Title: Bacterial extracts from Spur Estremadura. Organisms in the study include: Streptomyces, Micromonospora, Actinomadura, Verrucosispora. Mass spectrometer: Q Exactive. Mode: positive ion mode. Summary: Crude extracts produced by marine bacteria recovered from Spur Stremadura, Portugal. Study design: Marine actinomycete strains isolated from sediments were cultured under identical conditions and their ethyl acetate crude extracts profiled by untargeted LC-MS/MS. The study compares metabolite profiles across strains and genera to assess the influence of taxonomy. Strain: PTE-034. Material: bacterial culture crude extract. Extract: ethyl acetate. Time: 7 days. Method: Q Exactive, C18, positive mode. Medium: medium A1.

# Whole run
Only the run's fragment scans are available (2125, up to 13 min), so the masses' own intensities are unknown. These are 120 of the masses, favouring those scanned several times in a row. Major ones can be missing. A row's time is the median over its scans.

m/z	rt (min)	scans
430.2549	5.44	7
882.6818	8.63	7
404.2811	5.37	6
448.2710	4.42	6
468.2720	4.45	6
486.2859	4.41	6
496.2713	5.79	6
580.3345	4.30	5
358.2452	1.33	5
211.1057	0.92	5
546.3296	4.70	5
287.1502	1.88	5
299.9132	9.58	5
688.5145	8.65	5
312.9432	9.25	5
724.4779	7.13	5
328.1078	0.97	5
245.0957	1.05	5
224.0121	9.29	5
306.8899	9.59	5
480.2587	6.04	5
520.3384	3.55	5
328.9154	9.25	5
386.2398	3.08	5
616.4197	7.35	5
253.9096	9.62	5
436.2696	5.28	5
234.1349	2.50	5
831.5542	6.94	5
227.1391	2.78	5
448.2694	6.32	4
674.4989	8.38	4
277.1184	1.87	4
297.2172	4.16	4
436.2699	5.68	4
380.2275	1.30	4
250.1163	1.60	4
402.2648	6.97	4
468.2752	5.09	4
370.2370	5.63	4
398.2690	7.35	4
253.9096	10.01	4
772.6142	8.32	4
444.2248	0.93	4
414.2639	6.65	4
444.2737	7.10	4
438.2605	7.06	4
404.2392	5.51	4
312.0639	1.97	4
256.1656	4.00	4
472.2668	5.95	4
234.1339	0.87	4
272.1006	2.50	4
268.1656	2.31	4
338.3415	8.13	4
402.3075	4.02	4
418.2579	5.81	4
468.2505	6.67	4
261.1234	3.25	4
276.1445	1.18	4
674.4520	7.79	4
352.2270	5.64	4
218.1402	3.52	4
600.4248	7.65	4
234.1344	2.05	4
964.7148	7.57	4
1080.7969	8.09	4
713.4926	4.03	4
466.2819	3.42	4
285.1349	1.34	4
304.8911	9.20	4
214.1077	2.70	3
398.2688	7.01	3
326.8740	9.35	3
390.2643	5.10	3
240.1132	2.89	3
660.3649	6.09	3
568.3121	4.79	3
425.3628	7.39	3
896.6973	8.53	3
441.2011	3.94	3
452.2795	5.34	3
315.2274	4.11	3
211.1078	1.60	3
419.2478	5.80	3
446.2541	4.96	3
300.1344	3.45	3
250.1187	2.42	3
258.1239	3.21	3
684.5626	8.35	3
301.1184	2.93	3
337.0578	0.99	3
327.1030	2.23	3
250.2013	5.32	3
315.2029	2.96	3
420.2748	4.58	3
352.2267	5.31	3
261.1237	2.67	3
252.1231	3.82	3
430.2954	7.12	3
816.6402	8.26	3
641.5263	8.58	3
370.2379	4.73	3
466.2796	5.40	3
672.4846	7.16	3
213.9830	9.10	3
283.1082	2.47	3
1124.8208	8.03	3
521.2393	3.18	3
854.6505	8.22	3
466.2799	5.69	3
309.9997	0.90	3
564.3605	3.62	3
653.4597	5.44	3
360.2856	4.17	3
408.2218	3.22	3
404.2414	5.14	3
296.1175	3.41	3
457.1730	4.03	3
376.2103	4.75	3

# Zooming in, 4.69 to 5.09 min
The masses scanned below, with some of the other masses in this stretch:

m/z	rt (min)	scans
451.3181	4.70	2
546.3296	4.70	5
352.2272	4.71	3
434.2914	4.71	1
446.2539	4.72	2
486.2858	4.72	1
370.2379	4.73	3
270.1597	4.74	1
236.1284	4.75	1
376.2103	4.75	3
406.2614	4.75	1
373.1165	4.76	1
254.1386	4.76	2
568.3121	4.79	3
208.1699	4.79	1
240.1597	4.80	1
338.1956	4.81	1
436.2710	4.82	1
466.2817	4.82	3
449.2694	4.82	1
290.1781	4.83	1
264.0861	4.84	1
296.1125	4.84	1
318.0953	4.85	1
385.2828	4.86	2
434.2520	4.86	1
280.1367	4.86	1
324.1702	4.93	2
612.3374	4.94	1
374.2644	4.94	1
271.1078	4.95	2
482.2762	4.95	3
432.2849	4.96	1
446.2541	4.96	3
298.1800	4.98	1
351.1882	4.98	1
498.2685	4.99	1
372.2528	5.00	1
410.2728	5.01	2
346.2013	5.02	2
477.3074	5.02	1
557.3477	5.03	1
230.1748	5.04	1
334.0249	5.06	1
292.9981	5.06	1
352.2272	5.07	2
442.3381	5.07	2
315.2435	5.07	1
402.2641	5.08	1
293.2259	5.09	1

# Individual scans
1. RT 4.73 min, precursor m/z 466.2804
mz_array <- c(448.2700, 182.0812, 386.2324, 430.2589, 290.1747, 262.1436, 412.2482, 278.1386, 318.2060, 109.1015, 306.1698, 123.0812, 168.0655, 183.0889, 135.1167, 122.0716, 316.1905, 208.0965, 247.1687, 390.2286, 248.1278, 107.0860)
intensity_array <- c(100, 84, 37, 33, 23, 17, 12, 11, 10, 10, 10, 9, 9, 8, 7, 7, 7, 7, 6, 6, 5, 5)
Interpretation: Composition C25H40NO7+; not identified further. Confidence 0.99.

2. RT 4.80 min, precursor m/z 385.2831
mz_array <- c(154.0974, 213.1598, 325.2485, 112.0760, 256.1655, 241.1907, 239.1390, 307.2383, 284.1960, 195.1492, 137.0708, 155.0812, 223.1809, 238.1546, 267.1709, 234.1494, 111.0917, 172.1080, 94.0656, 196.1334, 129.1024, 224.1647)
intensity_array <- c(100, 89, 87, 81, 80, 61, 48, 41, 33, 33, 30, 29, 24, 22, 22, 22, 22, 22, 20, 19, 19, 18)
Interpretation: Small ions: 172.1080 C7H14N3O2+, 154.0974 C7H12N3O+, 111.0917 C6H11N2+, 94.0656 C6H8N+.

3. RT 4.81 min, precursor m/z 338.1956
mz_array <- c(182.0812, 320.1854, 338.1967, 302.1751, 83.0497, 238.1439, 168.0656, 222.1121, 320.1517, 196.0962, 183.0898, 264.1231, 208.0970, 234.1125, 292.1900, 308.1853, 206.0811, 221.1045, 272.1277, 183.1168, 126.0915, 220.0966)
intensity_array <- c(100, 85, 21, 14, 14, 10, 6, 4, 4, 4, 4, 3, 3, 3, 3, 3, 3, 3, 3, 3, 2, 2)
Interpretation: Assigned ions: 320.1854 C18H26NO4+, 302.1751 C18H24NO3+, 182.0812 C9H12NO3+, 83.0497 C5H7O+. Likely formula C18H27NO5 ([M+H]+, ion C18H28NO5+). Confidence 0.98.

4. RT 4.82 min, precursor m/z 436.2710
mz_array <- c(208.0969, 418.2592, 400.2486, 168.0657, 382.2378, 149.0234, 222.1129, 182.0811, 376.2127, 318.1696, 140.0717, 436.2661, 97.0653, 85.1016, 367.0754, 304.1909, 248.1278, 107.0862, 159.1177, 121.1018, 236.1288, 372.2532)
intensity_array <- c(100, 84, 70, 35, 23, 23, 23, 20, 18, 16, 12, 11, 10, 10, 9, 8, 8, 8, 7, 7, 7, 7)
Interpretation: Assigned product ions: 418.2592 C24H36NO5+, 208.0969 C11H14NO3+. Likely formula C24H37NO6 ([M+H]+, ion C24H38NO6+). Confidence 0.95.

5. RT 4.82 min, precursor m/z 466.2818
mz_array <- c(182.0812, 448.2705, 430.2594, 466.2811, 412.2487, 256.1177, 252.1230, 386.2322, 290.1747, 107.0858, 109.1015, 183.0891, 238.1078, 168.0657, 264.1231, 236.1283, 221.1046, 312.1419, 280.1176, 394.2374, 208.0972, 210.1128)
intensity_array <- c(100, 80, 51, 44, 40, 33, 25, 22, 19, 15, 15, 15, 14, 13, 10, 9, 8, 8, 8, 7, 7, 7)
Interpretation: Assigned ions: 448.2705 C25H38NO6+, 430.2594 C25H36NO5+, 412.2487 C25H34NO4+, 256.1177 C12H18NO5+, 252.1230 C13H18NO4+, 182.0812 C9H12NO3+. Likely formula C25H39NO7 ([M+H]+, ion C25H40NO7+). Confidence 0.94.

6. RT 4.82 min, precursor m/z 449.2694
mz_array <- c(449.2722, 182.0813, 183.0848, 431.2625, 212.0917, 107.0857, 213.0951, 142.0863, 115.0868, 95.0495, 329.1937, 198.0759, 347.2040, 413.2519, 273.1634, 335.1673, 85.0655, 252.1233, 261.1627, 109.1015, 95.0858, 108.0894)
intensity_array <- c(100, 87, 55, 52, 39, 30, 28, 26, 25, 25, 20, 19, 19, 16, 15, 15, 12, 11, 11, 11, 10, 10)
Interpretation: Small ions: 115.0868 C5H11N2O+, 109.1015 C8H13+, 107.0857 C8H11+, 95.0858 C7H11+, 85.0655 C5H9O+.

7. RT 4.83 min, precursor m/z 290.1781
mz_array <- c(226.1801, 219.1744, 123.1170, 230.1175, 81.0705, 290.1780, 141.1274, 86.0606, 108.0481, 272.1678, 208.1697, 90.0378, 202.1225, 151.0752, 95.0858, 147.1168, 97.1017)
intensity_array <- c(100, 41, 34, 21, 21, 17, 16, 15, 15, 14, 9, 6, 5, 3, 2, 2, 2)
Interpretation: Mass differences fit H2O to 272.1678. Small ions: 123.1170 C9H15+, 86.0606 C4H8NO+, 81.0705 C6H9+.

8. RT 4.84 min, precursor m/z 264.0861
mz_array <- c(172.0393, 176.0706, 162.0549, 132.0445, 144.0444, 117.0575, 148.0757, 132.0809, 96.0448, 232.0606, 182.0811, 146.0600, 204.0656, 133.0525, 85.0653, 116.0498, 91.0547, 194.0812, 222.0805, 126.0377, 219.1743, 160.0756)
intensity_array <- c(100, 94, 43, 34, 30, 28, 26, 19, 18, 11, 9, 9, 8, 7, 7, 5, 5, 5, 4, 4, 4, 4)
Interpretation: Assigned product ions: 176.0706 C10H10NO2+, 172.0393 C10H6NO2+, 162.0549 C9H8NO2+. Likely formula C13H13NO5 ([M+H]+, ion C13H14NO5+). Confidence 0.84.

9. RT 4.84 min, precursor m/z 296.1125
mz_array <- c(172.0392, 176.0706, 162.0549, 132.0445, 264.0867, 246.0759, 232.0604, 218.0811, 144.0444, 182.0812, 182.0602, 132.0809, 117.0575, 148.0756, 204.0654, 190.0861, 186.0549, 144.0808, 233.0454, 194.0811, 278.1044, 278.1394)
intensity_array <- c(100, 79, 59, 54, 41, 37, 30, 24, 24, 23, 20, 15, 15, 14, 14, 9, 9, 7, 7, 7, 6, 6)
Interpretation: Peaks explained: 264.0867 C13H14NO5+, 246.0759 C13H12NO4+, 232.0604 C12H10NO4+, 176.0706 C10H10NO2+, 162.0549 C9H8NO2+, 132.0445 C8H6NO+. Likely formula C14H17NO6 ([M+H]+, ion C14H18NO6+). Confidence 0.93.

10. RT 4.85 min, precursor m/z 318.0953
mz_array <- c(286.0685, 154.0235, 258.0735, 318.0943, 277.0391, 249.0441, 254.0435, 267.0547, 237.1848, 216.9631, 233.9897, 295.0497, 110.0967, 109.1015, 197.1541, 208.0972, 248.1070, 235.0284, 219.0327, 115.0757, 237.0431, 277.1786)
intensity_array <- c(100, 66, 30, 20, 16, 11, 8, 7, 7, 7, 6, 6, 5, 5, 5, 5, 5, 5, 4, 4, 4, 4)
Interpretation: Appears at about the same time as scan 9, and together they fit one molecule, C14H17NO6, as [M+H]+ there and [M+Na]+ here. That would make the ion C14H17NNaO6+.

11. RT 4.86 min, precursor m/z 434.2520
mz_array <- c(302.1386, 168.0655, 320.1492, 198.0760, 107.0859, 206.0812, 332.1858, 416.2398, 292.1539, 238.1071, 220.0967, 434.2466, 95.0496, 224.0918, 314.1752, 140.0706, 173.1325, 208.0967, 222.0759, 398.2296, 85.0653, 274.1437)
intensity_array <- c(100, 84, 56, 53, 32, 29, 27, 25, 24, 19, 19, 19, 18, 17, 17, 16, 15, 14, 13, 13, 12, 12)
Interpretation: Assigned product ions: 320.1492 C17H22NO5+, 302.1386 C17H20NO4+, 206.0812 C11H12NO3+, 198.0760 C9H12NO4+, 168.0655 C8H10NO3+, 107.0859 C8H11+. Likely formula C24H35NO6 ([M+H]+, ion C24H36NO6+). Confidence 0.84.

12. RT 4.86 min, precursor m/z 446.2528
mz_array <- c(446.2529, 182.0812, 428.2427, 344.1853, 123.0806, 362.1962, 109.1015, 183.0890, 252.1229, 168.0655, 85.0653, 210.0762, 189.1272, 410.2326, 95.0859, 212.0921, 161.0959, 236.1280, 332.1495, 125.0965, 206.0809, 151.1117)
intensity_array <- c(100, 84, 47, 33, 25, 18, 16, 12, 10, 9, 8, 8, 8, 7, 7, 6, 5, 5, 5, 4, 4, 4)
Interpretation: Fragment formulas: 428.2427 C25H34NO5+, 344.1853 C20H26NO4+, 182.0812 C9H12NO3+, 123.0806 C8H11O+. Likely formula C25H35NO6 ([M+H]+, ion C25H36NO6+). Confidence 0.94.

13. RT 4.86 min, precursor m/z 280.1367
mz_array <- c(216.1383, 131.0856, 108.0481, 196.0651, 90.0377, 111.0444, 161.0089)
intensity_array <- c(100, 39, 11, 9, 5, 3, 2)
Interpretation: Assigned product ions: 216.1383 C14H18NO+, 131.0856 C10H11+, 108.0481 C3H10NOS+, 90.0377 C3H8NS+. Likely formula C15H21NO2S ([M+H]+, ion C15H22NO2S+). Confidence 0.78.

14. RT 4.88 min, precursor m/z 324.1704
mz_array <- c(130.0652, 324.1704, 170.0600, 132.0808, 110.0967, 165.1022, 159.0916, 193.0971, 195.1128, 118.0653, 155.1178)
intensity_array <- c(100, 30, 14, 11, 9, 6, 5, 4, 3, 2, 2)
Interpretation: Fragments: 170.0600 C11H8NO+, 132.0808 C9H10N+, 130.0652 C9H8N+. Likely formula C19H21N3O2 ([M+H]+, ion C19H22N3O2+). Confidence 0.81.

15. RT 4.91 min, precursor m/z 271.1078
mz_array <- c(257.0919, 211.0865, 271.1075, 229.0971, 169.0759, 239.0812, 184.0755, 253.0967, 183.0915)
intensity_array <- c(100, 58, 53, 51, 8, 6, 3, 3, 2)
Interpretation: Assigned ions: 257.0919 C14H13N2O3+, 229.0971 C13H13N2O2+, 211.0865 C13H11N2O+. Likely formula C15H14N2O3 ([M+H]+, ion C15H15N2O3+). Confidence 1.00.
Candidates for C15H14N2O3 [M+H]+, with the chance of each:
0.14 Sphecoline C, COC(=O)c1cc2c([nH]c3ccccc32)c(C(C)O)n1
0.04 COC(=O)c1cc2c([nH]c3ccccc32)c(CCO)n1 (in silico)
0.82 other

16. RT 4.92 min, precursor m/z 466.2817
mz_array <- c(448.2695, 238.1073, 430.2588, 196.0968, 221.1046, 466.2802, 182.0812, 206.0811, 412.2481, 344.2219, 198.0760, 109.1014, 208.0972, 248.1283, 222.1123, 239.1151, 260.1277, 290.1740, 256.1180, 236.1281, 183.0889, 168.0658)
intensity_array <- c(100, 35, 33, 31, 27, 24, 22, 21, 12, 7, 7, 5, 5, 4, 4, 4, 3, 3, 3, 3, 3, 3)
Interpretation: Fragment formulas: 448.2695 C25H38NO6+, 430.2588 C25H36NO5+, 238.1073 C12H16NO4+. Likely formula C25H39NO7 ([M+H]+, ion C25H40NO7+). Confidence 0.94.

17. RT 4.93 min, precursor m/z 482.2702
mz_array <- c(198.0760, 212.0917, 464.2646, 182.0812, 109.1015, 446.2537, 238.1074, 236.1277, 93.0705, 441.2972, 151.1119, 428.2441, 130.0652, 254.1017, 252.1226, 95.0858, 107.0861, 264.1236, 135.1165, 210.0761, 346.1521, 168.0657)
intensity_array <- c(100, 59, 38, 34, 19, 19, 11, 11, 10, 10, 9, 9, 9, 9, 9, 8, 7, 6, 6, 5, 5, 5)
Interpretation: Small ions: 130.0652 C9H8N+, 109.1015 C8H13+, 107.0861 C8H11+, 95.0858 C7H11+, 93.0705 C7H9+.

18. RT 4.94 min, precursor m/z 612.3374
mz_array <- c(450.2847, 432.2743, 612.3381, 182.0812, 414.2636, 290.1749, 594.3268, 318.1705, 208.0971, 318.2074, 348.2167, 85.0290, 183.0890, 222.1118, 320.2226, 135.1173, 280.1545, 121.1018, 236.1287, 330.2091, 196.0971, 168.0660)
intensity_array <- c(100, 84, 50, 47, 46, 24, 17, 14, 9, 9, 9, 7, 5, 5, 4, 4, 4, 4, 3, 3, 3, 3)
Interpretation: Assigned ions: 450.2847 C25H40NO6+, 432.2743 C25H38NO5+, 182.0812 C9H12NO3+. Likely formula C31H49NO11 ([M+H]+, ion C31H50NO11+). Confidence 0.99.

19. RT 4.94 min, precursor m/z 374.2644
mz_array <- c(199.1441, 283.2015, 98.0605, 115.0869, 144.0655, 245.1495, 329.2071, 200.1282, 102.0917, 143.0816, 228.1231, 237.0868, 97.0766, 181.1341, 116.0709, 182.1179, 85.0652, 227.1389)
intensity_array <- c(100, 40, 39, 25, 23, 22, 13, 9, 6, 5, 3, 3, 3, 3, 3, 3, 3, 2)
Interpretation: Tentative formulas, best first: C18H36N3O5+, score 0.21. Mass differences fit C2H7N to 329.2071, C3H9NO2 to 283.2015. Small ions: 144.0655 C6H10NO3+, 143.0816 C6H11N2O2+, 115.0869 C5H11N2O+, 102.0917 C5H12NO+, 98.0605 C5H8NO+.

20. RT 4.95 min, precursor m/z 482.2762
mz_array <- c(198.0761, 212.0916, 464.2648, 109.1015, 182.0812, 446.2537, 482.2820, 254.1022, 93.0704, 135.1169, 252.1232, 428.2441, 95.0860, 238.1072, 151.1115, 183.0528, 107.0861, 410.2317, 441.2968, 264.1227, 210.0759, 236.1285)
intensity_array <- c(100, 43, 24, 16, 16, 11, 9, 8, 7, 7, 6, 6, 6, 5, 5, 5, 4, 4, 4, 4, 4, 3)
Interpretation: Fragments: 464.2648 C25H38NO7+, 212.0916 C10H14NO4+, 198.0761 C9H12NO4+, 109.1015 C8H13+. Tentative composition C25H40NO8+. Confidence 0.82.

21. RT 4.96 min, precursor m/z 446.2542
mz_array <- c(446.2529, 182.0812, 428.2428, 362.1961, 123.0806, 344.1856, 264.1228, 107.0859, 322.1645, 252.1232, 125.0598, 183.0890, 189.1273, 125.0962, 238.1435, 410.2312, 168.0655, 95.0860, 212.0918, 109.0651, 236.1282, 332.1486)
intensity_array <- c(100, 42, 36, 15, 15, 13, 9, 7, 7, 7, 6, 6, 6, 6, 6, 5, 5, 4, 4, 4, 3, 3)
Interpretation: Peaks explained: 428.2428 C25H34NO5+, 362.1961 C20H28NO5+, 182.0812 C9H12NO3+, 123.0806 C8H11O+. Composition C25H36NO6+; not identified further. Confidence 0.99.

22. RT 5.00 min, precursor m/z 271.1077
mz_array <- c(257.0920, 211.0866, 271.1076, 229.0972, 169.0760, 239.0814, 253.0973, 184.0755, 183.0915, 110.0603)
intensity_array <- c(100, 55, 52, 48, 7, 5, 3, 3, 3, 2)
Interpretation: Likely formula C15H14N2O3 ([M+H]+, ion C15H15N2O3+). Confidence 1.00.
Candidates for C15H14N2O3 [M+H]+, with the chance of each:
0.14 Sphecoline C, COC(=O)c1cc2c([nH]c3ccccc32)c(C(C)O)n1
0.04 COC(=O)c1cc2c([nH]c3ccccc32)c(CCO)n1 (in silico)
0.82 other

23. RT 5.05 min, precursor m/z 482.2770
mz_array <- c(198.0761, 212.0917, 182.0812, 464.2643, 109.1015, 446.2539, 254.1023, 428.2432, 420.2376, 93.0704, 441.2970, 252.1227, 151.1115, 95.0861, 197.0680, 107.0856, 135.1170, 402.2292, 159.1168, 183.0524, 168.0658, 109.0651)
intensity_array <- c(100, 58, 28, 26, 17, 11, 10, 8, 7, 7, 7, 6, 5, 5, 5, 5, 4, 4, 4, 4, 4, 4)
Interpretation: Peaks explained: 464.2643 C25H38NO7+, 446.2539 C25H36NO6+, 212.0917 C10H14NO4+, 198.0761 C9H12NO4+, 182.0812 C9H12NO3+, 109.1015 C8H13+. Tentative composition C25H40NO8+. Confidence 0.82.

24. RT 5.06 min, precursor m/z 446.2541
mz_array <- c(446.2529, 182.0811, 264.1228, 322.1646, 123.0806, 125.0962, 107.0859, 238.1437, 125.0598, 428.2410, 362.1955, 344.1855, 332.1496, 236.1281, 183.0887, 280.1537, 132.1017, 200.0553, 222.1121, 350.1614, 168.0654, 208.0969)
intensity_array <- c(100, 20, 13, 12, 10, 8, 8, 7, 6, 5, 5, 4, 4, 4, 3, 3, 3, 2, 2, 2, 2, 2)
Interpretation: Fragments: 322.1646 C17H24NO5+, 264.1228 C14H18NO4+, 182.0811 C9H12NO3+. Tentative composition C25H36NO6+. Confidence 0.83.

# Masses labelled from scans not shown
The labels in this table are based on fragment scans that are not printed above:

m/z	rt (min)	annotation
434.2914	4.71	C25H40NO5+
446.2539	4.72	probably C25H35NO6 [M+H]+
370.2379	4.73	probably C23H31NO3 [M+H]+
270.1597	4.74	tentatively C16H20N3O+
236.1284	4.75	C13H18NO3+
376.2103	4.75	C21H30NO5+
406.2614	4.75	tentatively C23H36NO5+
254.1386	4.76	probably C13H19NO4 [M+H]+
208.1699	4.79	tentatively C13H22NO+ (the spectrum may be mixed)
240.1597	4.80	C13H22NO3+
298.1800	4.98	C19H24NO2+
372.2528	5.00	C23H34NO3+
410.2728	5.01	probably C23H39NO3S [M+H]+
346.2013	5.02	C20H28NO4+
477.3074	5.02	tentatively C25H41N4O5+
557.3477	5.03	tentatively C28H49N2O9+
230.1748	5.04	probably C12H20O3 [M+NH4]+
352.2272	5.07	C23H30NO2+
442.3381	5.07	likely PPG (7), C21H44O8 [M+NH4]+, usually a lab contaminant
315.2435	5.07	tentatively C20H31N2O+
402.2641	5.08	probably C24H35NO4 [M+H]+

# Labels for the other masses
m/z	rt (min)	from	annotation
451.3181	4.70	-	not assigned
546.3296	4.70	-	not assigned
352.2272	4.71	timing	probably [M+H-H2O]+ of the molecule that gives 370.2379 (C23H31NO3)
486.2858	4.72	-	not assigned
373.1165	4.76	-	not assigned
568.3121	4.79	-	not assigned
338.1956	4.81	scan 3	probably C18H27NO5 [M+H]+
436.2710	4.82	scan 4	probably C24H37NO6 [M+H]+
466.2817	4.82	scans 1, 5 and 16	probably C25H39NO7 [M+H]+
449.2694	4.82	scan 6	not assigned
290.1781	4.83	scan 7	not assigned
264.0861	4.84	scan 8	probably C13H13NO5 [M+H]+
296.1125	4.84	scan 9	probably C14H17NO6 [M+H]+
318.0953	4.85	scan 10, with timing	probably [M+Na]+ of the molecule that gives 296.1125 (C14H17NO6)
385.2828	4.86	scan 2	not assigned
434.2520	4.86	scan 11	probably C24H35NO6 [M+H]+
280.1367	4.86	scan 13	probably C15H21NO2S [M+H]+
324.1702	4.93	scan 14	probably C19H21N3O2 [M+H]+
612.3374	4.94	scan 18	probably C31H49NO11 [M+H]+
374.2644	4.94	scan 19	not assigned
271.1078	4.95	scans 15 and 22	probably C15H14N2O3 [M+H]+
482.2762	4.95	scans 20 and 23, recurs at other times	tentatively C25H40NO8+ (perhaps background, or a peak's tail)
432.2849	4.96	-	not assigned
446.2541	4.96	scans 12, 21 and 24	probably C25H35NO6 [M+H]+
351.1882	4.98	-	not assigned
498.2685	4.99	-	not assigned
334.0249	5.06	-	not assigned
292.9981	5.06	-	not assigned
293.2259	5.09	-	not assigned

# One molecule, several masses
- At 4.73 min, 2 masses probably come from one molecule, C23H31NO3: 370.2379 [M+H]+ and 352.2272 [M+H-H2O]+.
- At 4.84 min, 2 masses probably come from one molecule, C14H17NO6: 296.1125 [M+H]+ and 318.0953 [M+Na]+.